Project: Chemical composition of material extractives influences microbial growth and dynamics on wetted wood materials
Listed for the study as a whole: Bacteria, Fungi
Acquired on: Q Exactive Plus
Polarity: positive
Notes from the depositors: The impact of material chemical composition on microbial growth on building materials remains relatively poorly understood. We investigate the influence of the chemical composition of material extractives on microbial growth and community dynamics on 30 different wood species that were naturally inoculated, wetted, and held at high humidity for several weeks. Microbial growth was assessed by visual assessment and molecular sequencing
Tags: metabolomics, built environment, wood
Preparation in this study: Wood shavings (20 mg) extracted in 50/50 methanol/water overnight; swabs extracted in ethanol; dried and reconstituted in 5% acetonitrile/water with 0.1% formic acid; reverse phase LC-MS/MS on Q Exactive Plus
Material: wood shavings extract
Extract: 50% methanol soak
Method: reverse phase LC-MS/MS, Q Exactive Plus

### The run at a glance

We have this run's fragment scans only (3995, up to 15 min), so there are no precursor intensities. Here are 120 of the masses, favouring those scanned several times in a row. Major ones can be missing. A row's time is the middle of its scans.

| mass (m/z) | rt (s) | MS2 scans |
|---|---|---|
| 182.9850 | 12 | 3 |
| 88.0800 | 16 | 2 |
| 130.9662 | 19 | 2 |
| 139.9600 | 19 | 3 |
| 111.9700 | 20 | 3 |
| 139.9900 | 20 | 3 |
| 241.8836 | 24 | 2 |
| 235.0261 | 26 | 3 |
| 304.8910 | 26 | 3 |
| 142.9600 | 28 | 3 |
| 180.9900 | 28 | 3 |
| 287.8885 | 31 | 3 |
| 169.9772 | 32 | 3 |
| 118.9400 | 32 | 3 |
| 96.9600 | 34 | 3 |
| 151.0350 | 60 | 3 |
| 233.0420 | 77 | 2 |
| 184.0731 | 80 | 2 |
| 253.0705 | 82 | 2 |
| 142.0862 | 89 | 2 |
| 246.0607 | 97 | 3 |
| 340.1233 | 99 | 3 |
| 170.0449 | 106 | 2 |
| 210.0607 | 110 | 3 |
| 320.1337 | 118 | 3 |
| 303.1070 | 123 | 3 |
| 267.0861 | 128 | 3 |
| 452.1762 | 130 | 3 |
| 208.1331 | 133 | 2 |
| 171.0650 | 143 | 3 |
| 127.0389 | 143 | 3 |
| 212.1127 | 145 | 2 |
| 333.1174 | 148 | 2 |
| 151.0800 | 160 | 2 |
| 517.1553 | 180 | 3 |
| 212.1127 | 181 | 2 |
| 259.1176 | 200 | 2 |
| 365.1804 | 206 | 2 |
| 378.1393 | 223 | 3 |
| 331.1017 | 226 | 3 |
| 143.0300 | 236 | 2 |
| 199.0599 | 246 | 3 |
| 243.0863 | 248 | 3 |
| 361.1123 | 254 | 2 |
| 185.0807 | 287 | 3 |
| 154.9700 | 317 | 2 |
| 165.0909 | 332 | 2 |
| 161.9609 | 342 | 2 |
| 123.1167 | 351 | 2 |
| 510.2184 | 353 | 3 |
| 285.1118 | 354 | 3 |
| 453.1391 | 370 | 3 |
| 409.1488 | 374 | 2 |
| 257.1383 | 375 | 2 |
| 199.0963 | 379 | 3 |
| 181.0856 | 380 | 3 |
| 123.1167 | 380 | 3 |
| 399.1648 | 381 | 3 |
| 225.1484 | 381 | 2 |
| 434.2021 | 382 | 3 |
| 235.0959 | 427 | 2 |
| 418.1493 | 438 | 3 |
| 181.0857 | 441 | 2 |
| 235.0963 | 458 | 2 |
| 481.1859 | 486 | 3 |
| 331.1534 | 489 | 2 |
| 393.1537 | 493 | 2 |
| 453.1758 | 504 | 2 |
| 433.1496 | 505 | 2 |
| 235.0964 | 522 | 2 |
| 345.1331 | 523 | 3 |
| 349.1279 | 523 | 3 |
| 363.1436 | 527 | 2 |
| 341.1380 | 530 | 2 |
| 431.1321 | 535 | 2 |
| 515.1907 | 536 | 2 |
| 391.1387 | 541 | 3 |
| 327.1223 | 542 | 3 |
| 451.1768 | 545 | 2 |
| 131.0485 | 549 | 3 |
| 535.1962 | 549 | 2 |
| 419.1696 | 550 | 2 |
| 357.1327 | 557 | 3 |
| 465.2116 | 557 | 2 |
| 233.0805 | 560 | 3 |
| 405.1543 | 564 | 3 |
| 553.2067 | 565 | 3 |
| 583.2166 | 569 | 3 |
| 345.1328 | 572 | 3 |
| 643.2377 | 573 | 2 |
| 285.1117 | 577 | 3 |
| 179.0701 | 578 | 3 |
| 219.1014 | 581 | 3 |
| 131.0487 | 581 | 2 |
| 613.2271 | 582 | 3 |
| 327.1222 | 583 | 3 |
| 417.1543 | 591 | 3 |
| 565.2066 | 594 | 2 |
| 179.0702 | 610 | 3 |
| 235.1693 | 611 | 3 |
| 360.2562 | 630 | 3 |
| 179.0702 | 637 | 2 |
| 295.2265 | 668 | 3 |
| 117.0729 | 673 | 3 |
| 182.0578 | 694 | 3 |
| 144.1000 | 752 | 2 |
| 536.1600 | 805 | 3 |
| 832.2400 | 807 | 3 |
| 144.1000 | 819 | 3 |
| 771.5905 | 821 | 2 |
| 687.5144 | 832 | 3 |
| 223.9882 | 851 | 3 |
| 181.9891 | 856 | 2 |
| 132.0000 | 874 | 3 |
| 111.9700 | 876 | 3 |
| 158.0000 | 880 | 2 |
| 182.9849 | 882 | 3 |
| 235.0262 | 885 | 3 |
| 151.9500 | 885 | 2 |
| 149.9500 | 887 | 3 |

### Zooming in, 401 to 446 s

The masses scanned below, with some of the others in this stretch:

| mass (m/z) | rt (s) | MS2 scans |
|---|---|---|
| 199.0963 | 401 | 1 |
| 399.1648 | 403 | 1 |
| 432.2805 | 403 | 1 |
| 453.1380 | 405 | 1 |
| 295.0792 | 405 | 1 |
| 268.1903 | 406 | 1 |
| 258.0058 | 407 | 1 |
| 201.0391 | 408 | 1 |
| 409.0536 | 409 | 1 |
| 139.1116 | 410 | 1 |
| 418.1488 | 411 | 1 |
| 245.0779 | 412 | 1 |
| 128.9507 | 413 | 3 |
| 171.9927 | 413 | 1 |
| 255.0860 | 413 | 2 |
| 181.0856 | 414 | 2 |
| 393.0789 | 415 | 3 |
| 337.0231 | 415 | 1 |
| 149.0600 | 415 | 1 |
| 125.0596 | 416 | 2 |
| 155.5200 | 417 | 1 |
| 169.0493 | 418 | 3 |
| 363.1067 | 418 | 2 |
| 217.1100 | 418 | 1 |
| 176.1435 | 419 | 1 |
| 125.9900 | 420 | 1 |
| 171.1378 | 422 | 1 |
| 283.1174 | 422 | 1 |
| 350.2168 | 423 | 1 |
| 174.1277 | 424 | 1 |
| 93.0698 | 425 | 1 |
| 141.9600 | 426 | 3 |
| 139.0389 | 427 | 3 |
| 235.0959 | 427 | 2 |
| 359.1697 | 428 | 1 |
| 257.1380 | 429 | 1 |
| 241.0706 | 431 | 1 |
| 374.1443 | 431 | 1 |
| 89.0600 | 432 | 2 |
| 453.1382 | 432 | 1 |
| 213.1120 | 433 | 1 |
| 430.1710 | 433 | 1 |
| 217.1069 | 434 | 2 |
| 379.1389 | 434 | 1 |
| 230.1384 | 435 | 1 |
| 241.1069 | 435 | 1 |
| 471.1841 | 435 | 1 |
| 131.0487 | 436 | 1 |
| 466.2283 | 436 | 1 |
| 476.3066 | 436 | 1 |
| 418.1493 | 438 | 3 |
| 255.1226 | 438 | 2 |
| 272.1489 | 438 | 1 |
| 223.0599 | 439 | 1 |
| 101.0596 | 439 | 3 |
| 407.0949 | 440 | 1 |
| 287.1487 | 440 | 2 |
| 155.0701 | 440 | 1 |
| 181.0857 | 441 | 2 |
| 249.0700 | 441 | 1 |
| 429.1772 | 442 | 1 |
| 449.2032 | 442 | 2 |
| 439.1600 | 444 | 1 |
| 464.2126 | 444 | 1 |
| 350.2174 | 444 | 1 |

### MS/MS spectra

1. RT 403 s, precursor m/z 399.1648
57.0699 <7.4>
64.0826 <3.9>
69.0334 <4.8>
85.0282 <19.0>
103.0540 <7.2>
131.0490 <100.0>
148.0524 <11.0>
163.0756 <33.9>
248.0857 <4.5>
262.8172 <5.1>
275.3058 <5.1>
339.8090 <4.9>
Composition C19H27O9+; not identified further. Confidence 1.00.

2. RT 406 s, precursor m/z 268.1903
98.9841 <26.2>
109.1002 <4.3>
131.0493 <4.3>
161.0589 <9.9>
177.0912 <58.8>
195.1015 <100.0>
Composition C15H26NO3+; not identified further. Confidence 0.99.

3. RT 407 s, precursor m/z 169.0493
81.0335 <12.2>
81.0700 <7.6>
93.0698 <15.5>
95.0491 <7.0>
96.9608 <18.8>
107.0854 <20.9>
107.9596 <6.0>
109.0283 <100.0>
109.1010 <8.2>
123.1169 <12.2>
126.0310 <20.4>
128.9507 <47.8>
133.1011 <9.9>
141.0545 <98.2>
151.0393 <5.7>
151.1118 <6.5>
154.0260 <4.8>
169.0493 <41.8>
Likely formula C8H8O4 ([M+H]+, ion C8H9O4+). Confidence 0.99.
Ranked candidates for C8H8O4 [M+H]+:
- 0.16 2,6-Dimethoxyquinone, COC1=CC(=O)C=C(OC)C1=O
- 0.10 2,5-Dimethoxy-1,4-benzoquinone, COC1=CC(=O)C(OC)=CC1=O
- 0.04 4,5-dimethoxycyclohexa-3,5-diene-1,2-dione, COC1=CC(=O)C(=O)C=C1OC
- 0.04 3,5-dimethoxycyclohexa-3,5-diene-1,2-dione, COC1=CC(=O)C(=O)C(OC)=C1
- 0.66 other

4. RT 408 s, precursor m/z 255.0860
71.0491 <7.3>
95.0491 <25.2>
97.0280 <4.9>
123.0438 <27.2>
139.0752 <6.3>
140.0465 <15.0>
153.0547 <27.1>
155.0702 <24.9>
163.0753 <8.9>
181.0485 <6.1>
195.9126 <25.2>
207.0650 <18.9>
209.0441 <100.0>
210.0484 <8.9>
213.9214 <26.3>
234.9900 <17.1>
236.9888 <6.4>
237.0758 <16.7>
Losses from the precursor: H2O to 237.0758, C2H6O to 209.0441, C5H8O4 to 123.0438. Likely formula C12H14O6 ([M+H]+, ion C12H15O6+). Confidence 0.85.

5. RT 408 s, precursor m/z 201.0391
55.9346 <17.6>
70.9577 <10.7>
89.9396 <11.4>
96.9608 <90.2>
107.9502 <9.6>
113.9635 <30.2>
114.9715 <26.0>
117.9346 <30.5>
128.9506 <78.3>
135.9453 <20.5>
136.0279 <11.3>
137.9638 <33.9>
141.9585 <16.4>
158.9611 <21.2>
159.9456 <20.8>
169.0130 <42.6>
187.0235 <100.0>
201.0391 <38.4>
Losses from the precursor: CH4O to 169.0130. Likely formula C8H8O6 ([M+H]+, ion C8H9O6+). Some main peaks are unassigned, so the spectrum may be mixed.

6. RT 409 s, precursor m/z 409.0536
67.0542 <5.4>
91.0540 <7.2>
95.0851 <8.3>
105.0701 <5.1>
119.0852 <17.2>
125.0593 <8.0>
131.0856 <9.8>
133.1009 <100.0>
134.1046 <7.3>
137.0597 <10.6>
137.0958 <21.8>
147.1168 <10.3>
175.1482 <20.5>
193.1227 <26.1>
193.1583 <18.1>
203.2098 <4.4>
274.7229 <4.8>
Low-mass fragments fit 147.1168 C11H15+, 133.1009 C10H13+, 131.0856 C10H11+, 119.0852 C9H11+, 95.0851 C7H11+.

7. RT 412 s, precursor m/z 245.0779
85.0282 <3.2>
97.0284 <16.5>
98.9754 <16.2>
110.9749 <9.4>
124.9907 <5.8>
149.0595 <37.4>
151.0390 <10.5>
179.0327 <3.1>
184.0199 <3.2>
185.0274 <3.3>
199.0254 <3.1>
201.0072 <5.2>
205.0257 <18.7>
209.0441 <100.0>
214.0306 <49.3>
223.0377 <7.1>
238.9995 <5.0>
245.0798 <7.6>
Composition C12H14NaO4+; not identified further. Another ion of the same compound would help confirm this. Some main peaks are unassigned, so the spectrum may be mixed.

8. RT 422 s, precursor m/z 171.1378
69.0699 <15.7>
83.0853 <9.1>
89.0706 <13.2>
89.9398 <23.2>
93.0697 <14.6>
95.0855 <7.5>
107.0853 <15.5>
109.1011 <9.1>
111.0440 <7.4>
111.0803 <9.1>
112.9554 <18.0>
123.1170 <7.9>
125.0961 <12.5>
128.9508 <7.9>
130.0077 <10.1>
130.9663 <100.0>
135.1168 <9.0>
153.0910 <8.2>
Losses from the precursor: C2H6O to 125.0961. Likely formula C10H18O2 ([M+H]+, ion C10H19O2+). Some main peaks are unassigned, so the spectrum may be mixed.

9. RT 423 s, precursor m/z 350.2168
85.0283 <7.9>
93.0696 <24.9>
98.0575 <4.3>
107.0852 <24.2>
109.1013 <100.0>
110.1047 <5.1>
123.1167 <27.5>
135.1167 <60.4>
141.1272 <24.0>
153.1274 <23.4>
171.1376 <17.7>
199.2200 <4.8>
Likely formula C16H28O7 ([M+NH4]+, ion C16H32NO7+). Confidence 0.95.

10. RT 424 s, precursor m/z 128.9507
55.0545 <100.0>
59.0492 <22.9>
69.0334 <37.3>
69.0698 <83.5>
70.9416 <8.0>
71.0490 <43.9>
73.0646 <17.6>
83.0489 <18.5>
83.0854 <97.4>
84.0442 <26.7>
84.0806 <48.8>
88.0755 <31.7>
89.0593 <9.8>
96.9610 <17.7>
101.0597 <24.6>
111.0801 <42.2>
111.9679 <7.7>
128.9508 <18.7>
Unassigned.

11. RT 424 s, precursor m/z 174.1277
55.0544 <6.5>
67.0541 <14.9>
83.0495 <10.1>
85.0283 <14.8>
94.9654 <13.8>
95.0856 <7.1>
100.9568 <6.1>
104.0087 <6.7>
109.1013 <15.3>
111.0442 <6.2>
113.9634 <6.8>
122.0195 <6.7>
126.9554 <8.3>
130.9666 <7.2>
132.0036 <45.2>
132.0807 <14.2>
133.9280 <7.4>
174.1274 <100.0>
Losses from the precursor: C3H6 to 132.0807. Composition C12H16N+; not identified further. This scan alone may not settle the call.

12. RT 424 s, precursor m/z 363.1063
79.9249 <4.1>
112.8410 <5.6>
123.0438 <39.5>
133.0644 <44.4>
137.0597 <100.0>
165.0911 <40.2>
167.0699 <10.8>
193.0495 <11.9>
Likely formula C18H18O8 ([M+H]+, ion C18H19O8+). This scan alone may not settle the call. Confidence 0.73.

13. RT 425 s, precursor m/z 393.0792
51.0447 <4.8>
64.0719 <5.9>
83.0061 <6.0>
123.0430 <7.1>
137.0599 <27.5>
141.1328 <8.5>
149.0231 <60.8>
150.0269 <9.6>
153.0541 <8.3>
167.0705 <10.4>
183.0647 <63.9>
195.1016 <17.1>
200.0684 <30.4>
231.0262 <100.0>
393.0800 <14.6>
Losses from the precursor: C6H10O5 to 231.0262. Tentatively fraxin, COc1cc2ccc(=O)oc2c(OC2OC(CO)C(O)C(O)C2O)c1O or a related isomer (C16H18O10, [M+Na]+). Confidence 0.60.
Ranked candidates for C16H18O10 [M+Na]+:
- 0.15 fraxin, COc1cc2ccc(=O)oc2c(OC2OC(CO)C(O)C(O)C2O)c1O
- 0.85 other

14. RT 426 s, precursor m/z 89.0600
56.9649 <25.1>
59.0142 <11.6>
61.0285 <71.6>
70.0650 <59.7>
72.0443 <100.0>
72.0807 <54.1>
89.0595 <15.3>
Losses from the precursor: C2H4 to 61.0285. Low-mass fragments fit 61.0285 C2H5O2+.

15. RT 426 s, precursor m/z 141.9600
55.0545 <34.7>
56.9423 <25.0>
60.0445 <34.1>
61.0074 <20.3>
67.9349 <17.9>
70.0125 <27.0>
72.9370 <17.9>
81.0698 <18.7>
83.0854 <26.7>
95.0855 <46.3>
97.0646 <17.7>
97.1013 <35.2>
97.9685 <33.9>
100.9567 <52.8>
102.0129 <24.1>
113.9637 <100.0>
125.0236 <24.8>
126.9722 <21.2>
Unassigned.

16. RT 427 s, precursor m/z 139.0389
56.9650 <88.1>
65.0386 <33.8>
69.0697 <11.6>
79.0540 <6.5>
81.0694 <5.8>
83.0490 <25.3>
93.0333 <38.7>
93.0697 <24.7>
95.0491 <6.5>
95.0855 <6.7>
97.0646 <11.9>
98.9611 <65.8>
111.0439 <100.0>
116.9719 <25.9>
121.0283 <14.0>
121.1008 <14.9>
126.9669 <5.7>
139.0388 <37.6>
Losses from the precursor: H2O to 121.0283, CO to 111.0439, CH2O2 to 93.0333, C2H2O3 to 65.0386. Composition C7H7O3+; not identified further.

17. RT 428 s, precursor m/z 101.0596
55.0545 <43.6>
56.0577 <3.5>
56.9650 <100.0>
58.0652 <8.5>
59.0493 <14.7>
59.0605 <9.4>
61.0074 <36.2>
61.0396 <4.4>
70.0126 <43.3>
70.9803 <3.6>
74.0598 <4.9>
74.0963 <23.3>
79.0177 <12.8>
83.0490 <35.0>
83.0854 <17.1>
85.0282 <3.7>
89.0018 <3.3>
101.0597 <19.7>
Losses from the precursor: H2O to 83.0490, C2H2O to 59.0493, CH2O2 to 55.0545. Composition C5H9O2+; not identified further. May be an in-source fragment. Some main peaks are unassigned, so the spectrum may be mixed.

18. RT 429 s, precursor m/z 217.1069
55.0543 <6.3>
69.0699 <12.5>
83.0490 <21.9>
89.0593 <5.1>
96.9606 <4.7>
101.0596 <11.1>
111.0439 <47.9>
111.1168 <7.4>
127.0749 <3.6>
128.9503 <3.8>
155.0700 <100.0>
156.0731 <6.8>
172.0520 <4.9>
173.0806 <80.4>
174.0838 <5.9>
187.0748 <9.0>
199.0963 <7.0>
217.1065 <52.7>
Tentatively Lactone G (AA-DEG), O=C1CCCCC(=O)OCCOCCO1 (C10H16O5, [M+H]+). Confidence 0.61.
Ranked candidates for C10H16O5 [M+H]+:
- 0.61 Lactone G (AA-DEG), O=C1CCCCC(=O)OCCOCCO1
- 0.39 other

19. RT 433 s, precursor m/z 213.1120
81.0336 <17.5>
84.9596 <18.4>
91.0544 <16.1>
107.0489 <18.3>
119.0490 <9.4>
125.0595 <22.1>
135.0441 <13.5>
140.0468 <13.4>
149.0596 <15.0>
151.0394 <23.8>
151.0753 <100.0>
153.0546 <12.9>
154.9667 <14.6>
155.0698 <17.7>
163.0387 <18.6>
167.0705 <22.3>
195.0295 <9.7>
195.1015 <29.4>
Composition C11H17O4+; not identified further. Confidence 0.99.

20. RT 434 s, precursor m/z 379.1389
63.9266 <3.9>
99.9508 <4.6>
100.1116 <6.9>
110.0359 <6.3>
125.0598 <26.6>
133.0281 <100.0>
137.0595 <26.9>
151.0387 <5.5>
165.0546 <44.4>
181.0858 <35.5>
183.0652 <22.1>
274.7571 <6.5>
Ion C19H23O8+; neutral C19H22O8, RDBE 9; structure open.

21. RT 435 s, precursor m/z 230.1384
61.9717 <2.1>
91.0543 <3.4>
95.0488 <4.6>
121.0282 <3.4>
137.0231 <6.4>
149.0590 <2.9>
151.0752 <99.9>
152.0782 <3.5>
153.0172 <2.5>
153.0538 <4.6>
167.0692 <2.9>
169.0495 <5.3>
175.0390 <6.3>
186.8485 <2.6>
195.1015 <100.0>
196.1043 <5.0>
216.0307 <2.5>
Likely formula C11H16O4 ([M+NH4]+, ion C11H20NO4+). Confidence 0.93.

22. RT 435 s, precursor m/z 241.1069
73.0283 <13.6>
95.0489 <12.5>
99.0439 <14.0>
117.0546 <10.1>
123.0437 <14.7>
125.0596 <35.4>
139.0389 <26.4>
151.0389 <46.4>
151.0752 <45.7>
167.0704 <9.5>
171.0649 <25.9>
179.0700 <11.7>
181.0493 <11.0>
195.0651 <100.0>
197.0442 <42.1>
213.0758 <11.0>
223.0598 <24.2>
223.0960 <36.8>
Likely formula C12H16O5 ([M+H]+, ion C12H17O5+). Confidence 0.94.

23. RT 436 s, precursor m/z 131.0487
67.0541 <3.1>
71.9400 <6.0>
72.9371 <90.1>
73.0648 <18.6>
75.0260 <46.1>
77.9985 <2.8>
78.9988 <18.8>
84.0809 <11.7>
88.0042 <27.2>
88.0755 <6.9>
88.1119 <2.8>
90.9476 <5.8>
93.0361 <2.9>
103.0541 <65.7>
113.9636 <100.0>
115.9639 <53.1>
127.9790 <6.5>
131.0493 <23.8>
Losses from the precursor: CO to 103.0541. Low-mass fragments fit 103.0541 C8H7+, 84.0809 C5H10N+.

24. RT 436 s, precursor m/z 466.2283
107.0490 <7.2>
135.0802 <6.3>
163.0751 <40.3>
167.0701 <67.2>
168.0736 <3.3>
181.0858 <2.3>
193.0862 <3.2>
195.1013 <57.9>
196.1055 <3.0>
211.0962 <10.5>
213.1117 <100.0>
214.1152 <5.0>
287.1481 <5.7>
Likely formula C20H32O11 ([M+NH4]+, ion C20H36NO11+). Confidence 1.00.
Ranked candidates for C20H32O11 [M+NH4]+:
- 0.14 COc1cc(CCCO)cc(OC)c1OC(CO)COC1OC(CO)C(O)C(O)C1O (in silico)
- 0.06 COc1cc(OC(CO)COC2OC(CO)C(O)C(O)C2O)c(OC)cc1CCCO
- 0.80 other

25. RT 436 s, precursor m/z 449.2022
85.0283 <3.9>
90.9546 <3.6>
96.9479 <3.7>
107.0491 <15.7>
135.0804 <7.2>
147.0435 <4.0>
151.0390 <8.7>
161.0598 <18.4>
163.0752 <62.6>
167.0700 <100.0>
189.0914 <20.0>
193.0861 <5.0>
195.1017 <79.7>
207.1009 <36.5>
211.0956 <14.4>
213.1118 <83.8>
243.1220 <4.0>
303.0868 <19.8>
Likely formula C20H32O11 ([M+H]+, ion C20H33O11+). Confidence 0.96.
Ranked candidates for C20H32O11 [M+H]+:
- 0.08 COc1cc(CCCO)cc(OC)c1OC(CO)COC1OC(CO)C(O)C(O)C1O (in silico)
- 0.04 COc1cc(OC(CO)COC2OC(CO)C(O)C(O)C2O)c(OC)cc1CCCO
- 0.88 other

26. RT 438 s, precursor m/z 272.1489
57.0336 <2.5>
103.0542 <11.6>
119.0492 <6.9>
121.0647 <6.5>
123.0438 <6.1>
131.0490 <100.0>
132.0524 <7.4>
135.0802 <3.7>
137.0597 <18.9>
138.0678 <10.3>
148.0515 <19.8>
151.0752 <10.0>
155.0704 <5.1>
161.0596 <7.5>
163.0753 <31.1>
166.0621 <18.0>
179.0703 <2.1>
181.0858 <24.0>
Losses from the precursor: C3H9NO2 to 181.0858. Tentative composition C13H22NO5+. Confidence 0.62.

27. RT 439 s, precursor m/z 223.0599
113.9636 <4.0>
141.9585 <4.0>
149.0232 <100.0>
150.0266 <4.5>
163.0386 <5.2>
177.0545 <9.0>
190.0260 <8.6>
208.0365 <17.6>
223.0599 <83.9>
Composition C11H11O5+; not identified further. Confidence 1.00.

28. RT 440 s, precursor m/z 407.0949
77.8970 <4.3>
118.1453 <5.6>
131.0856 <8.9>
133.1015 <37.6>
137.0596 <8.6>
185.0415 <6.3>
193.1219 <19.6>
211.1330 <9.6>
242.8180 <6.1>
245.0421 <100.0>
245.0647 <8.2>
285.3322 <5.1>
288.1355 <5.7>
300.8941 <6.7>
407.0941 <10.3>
Losses from the precursor: C6H10O5 to 245.0421. Low-mass fragments fit 133.1015 C10H13+, 131.0856 C10H11+. Formula candidates: C17H20NaO10+ 0.73. Top candidate: [M+Na]+ of C17H20O10.

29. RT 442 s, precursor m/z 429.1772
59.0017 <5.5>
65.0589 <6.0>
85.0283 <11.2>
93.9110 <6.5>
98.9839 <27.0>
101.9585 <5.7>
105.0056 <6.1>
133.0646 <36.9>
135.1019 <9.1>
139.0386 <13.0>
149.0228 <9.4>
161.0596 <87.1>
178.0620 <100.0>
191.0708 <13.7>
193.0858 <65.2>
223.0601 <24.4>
Composition C20H29O10+; not identified further. Confidence 1.00.
Ranked candidates for C20H30O11 [M+H-H2O]+:
- 0.12 COc1cc(C=CCO)cc(OC)c1OC(CO)COC1OC(CO)C(O)C(O)C1O
- 0.88 other

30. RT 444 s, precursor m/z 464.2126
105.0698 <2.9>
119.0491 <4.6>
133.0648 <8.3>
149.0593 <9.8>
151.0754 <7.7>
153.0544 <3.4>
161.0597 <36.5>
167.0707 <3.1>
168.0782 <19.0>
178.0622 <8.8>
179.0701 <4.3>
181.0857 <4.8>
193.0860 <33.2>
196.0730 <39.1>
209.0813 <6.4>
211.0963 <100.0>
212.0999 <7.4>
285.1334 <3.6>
Likely formula C20H30O11 ([M+NH4]+, ion C20H34NO11+). Confidence 0.97.

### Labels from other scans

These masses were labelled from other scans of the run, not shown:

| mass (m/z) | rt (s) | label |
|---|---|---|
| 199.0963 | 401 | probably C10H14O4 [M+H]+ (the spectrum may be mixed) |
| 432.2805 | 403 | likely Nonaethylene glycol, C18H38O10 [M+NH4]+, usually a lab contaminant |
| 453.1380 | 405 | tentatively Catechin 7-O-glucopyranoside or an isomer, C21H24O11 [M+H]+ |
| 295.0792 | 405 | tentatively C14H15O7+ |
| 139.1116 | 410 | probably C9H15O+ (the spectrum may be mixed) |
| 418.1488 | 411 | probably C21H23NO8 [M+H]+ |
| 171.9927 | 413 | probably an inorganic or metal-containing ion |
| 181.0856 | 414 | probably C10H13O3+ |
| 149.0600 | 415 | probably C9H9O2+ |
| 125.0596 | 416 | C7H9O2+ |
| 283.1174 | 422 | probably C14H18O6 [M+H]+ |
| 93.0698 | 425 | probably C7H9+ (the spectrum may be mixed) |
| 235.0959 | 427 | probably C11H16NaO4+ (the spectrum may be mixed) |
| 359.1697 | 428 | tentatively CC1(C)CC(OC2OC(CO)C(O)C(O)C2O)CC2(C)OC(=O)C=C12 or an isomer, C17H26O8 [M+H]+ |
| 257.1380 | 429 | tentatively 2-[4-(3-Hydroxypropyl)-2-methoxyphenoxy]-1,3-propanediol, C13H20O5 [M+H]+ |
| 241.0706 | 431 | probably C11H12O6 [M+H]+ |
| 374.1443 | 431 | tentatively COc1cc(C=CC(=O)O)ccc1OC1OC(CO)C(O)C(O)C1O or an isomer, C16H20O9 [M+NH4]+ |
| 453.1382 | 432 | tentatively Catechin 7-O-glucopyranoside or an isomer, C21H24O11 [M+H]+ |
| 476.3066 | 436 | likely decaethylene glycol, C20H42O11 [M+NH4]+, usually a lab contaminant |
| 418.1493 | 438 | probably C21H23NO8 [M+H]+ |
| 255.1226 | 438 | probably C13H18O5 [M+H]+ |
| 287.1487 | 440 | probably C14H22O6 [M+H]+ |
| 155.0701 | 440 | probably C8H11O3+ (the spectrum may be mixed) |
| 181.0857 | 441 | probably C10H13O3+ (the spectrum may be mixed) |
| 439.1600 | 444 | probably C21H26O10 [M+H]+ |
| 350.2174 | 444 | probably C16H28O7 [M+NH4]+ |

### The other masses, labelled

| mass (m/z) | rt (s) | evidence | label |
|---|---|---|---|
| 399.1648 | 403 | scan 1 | C19H27O9+ |
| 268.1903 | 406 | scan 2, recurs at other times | C15H26NO3+ (perhaps background, or a peak's tail) |
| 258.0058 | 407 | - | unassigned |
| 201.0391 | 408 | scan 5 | probably C8H8O6 [M+H]+ (the spectrum may be mixed) |
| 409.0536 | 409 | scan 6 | unassigned |
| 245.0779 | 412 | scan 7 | probably C12H14NaO4+ (the spectrum may be mixed) |
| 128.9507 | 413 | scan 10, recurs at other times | unassigned (perhaps background, or a peak's tail) |
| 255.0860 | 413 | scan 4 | probably C12H14O6 [M+H]+ |
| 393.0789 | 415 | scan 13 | tentatively fraxin or an isomer, C16H18O10 [M+Na]+ |
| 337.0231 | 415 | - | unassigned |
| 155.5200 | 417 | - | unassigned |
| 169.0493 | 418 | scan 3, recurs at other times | probably C8H8O4 [M+H]+ (perhaps background, or a peak's tail) |
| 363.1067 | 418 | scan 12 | probably C18H18O8 [M+H]+ |
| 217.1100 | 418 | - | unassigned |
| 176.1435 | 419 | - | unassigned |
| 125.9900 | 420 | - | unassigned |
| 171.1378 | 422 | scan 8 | probably C10H18O2 [M+H]+ (the spectrum may be mixed) |
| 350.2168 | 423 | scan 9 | probably C16H28O7 [M+NH4]+ |
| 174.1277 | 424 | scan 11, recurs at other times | probably C12H16N+ (perhaps background, or a peak's tail) |
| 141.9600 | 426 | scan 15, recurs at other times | unassigned (perhaps background, or a peak's tail) |
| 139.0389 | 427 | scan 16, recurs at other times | probably C7H7O3+ (perhaps background, or a peak's tail) |
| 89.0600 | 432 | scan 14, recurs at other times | unassigned (perhaps background, or a peak's tail) |
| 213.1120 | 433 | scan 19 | C11H17O4+ |
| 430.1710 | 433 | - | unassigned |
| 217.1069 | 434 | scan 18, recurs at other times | tentatively Lactone G (AA-DEG), C10H16O5 [M+H]+, usually a lab contaminant (perhaps background, or a peak's tail) |
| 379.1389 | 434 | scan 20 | C19H23O8+ |
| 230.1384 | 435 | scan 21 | probably C11H16O4 [M+NH4]+ |
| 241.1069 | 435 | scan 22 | probably C12H16O5 [M+H]+ |
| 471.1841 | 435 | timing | probably [M+Na]+ of the molecule that gives 466.2283 (C20H32O11) |
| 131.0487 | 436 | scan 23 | unassigned |
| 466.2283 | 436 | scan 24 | probably C20H32O11 [M+NH4]+ |
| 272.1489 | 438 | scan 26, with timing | probably [M+NH4]+ of the molecule that gives 255.1226 (C13H18O5) |
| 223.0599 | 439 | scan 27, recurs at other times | C11H11O5+ (perhaps background, or a peak's tail) |
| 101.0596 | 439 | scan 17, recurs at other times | probably C5H9O2+ (the spectrum may be mixed) (perhaps background, or a peak's tail) |
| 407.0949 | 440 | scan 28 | unassigned |
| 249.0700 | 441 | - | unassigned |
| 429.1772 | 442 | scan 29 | C20H29O10+ |
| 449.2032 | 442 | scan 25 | probably C20H32O11 [M+H]+ |
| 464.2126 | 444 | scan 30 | probably C20H30O11 [M+NH4]+ |

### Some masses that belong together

- At 436 s, 2 masses probably come from one molecule, C20H32O11: 466.2283 [M+NH4]+ and 471.1841 [M+Na]+.
- At 438 s, 2 masses probably come from one molecule, C13H18O5: 255.1226 [M+H]+ and 272.1489 [M+NH4]+.